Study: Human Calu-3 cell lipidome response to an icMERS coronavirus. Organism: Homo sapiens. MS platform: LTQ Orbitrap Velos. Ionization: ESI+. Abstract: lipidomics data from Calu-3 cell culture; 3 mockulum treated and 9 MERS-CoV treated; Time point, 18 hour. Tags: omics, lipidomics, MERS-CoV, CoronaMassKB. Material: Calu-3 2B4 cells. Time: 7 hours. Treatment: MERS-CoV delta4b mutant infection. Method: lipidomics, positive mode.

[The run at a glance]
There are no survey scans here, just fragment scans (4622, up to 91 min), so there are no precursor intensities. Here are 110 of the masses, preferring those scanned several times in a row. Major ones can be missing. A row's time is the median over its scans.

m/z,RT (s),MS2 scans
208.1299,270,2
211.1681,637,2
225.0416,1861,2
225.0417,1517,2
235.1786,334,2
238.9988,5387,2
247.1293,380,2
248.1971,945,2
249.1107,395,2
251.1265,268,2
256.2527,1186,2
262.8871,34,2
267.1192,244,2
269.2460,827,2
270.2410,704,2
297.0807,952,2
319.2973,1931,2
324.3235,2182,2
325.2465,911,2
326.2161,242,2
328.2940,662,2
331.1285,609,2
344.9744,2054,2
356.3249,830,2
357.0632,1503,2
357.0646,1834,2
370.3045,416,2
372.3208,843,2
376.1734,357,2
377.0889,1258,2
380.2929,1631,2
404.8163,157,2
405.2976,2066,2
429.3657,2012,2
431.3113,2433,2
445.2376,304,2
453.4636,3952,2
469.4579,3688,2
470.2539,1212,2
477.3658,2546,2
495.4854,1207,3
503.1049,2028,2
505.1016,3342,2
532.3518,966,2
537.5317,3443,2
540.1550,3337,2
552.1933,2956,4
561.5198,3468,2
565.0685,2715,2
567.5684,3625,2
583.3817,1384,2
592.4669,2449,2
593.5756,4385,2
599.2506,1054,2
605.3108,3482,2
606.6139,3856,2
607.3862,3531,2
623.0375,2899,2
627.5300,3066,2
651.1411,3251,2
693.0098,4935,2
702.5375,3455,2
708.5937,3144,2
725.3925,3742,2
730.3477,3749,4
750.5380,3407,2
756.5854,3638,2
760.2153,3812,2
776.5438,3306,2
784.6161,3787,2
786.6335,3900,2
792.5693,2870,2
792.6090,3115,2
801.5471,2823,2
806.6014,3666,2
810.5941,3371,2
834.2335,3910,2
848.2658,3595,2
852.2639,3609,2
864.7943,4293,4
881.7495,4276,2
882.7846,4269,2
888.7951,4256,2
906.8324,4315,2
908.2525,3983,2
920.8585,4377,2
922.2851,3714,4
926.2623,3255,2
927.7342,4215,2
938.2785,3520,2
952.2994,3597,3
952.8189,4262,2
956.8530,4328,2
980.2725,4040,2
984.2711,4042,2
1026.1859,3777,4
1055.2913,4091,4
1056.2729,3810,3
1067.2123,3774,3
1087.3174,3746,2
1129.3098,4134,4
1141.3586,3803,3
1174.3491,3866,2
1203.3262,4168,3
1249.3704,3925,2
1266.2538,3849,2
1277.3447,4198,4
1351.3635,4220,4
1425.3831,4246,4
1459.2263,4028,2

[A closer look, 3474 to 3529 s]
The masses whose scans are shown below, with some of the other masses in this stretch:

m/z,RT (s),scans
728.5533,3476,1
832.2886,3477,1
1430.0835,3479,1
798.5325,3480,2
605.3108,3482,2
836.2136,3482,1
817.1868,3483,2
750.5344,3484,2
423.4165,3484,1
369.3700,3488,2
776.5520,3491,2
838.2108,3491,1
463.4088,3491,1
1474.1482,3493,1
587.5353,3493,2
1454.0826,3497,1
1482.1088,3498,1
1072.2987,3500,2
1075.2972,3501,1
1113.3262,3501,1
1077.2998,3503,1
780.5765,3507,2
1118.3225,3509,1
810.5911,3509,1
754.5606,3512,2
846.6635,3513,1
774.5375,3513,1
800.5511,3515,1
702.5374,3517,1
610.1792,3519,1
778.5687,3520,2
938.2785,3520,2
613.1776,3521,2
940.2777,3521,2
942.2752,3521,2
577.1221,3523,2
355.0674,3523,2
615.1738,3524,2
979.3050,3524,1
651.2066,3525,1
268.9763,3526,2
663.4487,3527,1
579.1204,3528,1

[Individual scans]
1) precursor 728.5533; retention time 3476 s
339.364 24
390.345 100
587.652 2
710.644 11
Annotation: Ion formula probably C41H79NO7P+. A better scan would help confirm this.

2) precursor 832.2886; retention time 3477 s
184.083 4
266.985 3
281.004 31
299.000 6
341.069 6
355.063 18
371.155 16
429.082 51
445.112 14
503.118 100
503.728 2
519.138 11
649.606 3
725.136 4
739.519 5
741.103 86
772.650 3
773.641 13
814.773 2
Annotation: Reads as siloxane background ion. A better scan would help confirm this.

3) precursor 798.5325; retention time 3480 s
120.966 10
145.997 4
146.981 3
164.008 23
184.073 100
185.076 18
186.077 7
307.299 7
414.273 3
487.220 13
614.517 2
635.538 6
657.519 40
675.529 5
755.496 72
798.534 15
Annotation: The ion is C45H78NNaO7P+.
Annotated peaks:
798.534 C45H78NNaO7P+ (precursor)
755.496 C43H73NaO7P+
657.519 C43H70NaO3+
487.220 C25H37NaO6P+
307.299 C21H39O+
164.008 C2H8NNaO4P+

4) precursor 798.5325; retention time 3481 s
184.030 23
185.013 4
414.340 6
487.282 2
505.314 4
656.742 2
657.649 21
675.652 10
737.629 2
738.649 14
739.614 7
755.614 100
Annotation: The ion is C45H78NNaO7P+. A better scan would help confirm this. Much of the strong signal is not assigned to this ion.

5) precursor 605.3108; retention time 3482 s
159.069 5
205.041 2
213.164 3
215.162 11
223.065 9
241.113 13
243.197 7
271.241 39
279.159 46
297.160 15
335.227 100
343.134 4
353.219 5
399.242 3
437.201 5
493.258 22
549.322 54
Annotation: The ion is C33H51O6P2+. A better scan would help confirm this.

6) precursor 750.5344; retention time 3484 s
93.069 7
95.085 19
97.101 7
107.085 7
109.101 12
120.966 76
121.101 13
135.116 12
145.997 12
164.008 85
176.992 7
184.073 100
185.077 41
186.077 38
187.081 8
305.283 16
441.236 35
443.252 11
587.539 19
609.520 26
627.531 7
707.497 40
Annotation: Ion formula probably C41H78NNaO7P+. A better scan would help confirm this.
Annotated peaks:
707.497 C39H73NaO7P+
627.531 C39H72NaO4+
609.520 C39H70NaO3+
587.539 C39H71O3+
443.252 C21H41NaO6P+
441.236 C21H39NaO6P+
305.283 C21H37O+
176.992 C3H7NaO5P+
164.008 C2H8NNaO4P+
145.997 C2H6NNaO3P+
135.116 C10H15+
121.101 C9H13+
109.101 C8H13+
107.085 C8H11+
97.101 C7H13+
95.085 C7H11+
93.069 C7H9+

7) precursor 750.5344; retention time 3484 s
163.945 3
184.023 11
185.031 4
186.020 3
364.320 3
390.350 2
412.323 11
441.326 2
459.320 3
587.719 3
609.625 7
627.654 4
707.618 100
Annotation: Ion formula probably C41H78NNaO7P+. Another ion of the same compound would help confirm this. Much of the strong signal is not assigned to this ion.

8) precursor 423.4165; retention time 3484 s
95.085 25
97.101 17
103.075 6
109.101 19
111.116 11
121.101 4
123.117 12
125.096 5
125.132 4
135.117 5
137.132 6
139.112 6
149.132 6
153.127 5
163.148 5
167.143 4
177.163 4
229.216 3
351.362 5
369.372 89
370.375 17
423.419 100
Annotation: Ranked ion formulas (unconfirmed): C28H55O2+ 0.87. If right, neutral C28H54O2, [M+H]+. Under C28H55O2+: assigned product ions: 369.372 C24H49O2+, 351.362 C24H47O+, 177.163 C13H21+, 167.143 C11H19O+, 163.148 C12H19+, 153.127 C10H17O+, 149.132 C11H17+, 139.112 C9H15O+, 137.132 C10H17+, 135.117 C10H15+, 125.132 C9H17+, 125.096 C8H13O+, 123.117 C9H15+, 121.101 C9H13+, 111.116 C8H15+, 109.101 C8H13+, 103.075 C5H11O2+, 97.101 C7H13+, 95.085 C7H11+. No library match.

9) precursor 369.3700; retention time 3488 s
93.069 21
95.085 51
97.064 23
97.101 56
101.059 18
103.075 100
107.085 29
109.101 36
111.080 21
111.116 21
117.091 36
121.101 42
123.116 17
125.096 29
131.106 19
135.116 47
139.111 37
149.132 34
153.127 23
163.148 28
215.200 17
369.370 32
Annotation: Ion formula probably C24H49O2+.
Annotated peaks:
369.370 C24H49O2+ (precursor)
215.200 C13H27O2+
163.148 C12H19+
153.127 C10H17O+
149.132 C11H17+
139.111 C9H15O+
135.116 C10H15+
131.106 C7H15O2+
125.096 C8H13O+
123.116 C9H15+
121.101 C9H13+
117.091 C6H13O2+
111.116 C8H15+
111.080 C7H11O+
109.101 C8H13+
107.085 C8H11+
103.075 C5H11O2+
101.059 C5H9O2+
97.101 C7H13+
97.064 C6H9O+
95.085 C7H11+
93.069 C7H9+

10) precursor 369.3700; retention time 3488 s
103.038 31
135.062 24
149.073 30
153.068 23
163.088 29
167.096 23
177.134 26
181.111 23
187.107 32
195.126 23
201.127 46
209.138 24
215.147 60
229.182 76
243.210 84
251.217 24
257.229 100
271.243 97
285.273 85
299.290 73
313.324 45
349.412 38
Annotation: Ion formula probably C24H49O2+. A better scan would help confirm this. Much of the strong signal is not assigned to this ion.

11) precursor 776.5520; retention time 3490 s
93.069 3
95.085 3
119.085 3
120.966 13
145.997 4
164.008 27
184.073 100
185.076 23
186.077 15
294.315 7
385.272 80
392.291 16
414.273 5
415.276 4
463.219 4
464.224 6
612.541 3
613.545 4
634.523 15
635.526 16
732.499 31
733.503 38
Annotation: The ion is C45H79NO7P+.
Annotated peaks:
733.503 C42H72NO7P+•
635.526 C42H69NO3+•
392.291 C20H43NO4P+
385.272 C25H37O3+
294.315 C20H40N+
184.073 C5H15NO4P+

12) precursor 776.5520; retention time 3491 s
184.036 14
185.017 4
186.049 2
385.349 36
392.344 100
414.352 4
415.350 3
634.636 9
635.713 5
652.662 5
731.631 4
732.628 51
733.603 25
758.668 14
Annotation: The ion is C45H79NO7P+. A better scan would help confirm this.

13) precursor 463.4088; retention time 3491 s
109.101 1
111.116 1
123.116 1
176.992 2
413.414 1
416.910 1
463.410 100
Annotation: Ion formula probably C28H56NaO3+. Another ion of the same compound would help confirm this.

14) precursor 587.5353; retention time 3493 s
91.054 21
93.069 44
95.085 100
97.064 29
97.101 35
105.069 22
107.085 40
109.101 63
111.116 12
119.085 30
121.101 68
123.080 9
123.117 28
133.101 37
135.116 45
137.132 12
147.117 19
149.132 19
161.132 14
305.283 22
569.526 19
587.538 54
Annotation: Ion formula probably C39H71O3+.
Annotated peaks:
587.538 C39H71O3+ (precursor)
569.526 C39H69O2+
305.283 C21H37O+
161.132 C12H17+
149.132 C11H17+
147.117 C11H15+
137.132 C10H17+
135.116 C10H15+
133.101 C10H13+
123.117 C9H15+
123.080 C8H11O+
121.101 C9H13+
119.085 C9H11+
111.116 C8H15+
109.101 C8H13+
107.085 C8H11+
105.069 C8H9+
97.101 C7H13+
97.064 C6H9O+
95.085 C7H11+
93.069 C7H9+
91.054 C7H7+

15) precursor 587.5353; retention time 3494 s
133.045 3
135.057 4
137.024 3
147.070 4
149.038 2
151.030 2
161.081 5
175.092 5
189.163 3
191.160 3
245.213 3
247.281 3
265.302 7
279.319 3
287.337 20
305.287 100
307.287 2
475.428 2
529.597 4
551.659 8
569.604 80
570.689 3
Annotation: Ion formula probably C39H71O3+. A better scan would help confirm this.

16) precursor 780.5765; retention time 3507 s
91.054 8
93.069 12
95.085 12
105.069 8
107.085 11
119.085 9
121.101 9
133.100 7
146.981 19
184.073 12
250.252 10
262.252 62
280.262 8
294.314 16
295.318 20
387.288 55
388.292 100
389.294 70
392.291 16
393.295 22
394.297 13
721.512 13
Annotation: Ion formula probably C45H81NO7P+. What was isolated is the M+2 isotope of that ion.

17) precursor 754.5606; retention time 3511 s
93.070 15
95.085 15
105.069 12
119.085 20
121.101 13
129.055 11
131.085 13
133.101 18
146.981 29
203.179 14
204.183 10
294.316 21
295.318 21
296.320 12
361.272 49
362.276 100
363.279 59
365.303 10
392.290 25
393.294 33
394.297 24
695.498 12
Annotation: Small ions: 133.101 C10H13+, 131.085 C10H11+, 121.101 C9H13+, 119.085 C9H11+, 105.069 C8H9+, 95.085 C7H11+, 93.070 C7H9+. No confident formula. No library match.

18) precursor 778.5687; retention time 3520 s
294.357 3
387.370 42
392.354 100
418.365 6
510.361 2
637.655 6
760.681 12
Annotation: Ion formula probably C45H81NO7P+.
Annotated peaks:
418.365 C27H48NO2+

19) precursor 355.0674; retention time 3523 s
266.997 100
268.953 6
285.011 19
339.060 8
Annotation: Reads as siloxane background ion. A better scan would help confirm this.

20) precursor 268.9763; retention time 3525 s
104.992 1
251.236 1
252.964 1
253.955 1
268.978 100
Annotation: Reads as inorganic or metal-containing ion. A better scan would help confirm this.

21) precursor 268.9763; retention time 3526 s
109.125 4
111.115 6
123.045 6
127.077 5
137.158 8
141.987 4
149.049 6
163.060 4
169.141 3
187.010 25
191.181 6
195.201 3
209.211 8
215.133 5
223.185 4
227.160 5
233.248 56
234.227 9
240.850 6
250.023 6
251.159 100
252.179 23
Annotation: Reads as inorganic or metal-containing ion. A better scan would help confirm this.

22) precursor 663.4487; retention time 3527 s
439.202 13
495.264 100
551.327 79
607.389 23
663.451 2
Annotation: [M+H]+ of C42H63O4P; probably Tris(2,4-di-tert-butylphenyl)phosphate, CC(C)(C)c1ccc(OP(=O)(Oc2ccc(C(C)(C)C)cc2C(C)(C)C)Oc2ccc(C(C)(C)C)cc2C(C)(C)C)c(C(C)(C)C)c1 or a near isomer.
Ranked candidates for C42H63O4P [M+H]+:
Tris(2,4-di-tert-butylphenyl)phosphate, CC(C)(C)c1ccc(OP(=O)(Oc2ccc(C(C)(C)C)cc2C(C)(C)C)Oc2ccc(C(C)(C)C)cc2C(C)(C)C)c(C(C)(C)C)c1 40%
tris(3,5-ditert-butylphenyl) phosphate, CC(C)(C)c1cc(OP(=O)(Oc2cc(C(C)(C)C)cc(C(C)(C)C)c2)Oc2cc(C(C)(C)C)cc(C(C)(C)C)c2)cc(C(C)(C)C)c1 4%
none of these 56%
Annotated peaks:
663.451 C42H64O4P+ (precursor)
607.389 C38H56O4P+
551.327 C34H48O4P+
495.264 C30H40O4P+
439.202 C26H32O4P+

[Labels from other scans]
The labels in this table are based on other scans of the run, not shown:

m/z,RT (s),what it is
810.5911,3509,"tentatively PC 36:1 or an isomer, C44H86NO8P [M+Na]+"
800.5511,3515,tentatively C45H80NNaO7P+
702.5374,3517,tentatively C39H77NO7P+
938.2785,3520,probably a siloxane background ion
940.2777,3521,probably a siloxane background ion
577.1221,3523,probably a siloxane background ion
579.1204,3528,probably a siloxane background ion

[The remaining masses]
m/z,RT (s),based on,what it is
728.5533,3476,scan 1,tentatively C41H79NO7P+
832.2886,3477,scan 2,probably a siloxane background ion
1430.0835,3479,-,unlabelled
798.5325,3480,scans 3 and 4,C45H78NNaO7P+
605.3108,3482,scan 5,probably C33H51O6P2+
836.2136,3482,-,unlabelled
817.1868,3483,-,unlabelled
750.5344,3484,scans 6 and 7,tentatively C41H78NNaO7P+
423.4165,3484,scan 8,unlabelled
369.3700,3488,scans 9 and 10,tentatively C24H49O2+
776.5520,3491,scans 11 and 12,C45H79NO7P+
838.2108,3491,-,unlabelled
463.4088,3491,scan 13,tentatively C28H56NaO3+
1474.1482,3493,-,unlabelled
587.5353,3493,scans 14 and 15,tentatively C39H71O3+
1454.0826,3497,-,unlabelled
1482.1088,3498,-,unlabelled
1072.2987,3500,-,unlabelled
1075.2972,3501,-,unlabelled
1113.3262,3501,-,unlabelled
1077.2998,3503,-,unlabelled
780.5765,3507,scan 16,perhaps an isotope peak of C45H81NO7P+
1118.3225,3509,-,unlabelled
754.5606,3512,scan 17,unlabelled
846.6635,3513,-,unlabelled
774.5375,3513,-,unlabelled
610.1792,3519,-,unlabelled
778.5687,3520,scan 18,tentatively C45H81NO7P+
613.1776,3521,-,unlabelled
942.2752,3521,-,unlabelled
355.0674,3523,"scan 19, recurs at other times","probably a siloxane background ion (perhaps background, or a peak's tail)"
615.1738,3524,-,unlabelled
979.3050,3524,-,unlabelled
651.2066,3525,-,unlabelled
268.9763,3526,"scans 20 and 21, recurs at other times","probably an inorganic or metal-containing ion (perhaps background, or a peak's tail)"
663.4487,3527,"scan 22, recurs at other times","likely Tris(2,4-di-tert-butylphenyl)phosphate or an isomer, C42H63O4P [M+H]+, usually a lab contaminant (perhaps background, or a peak's tail)"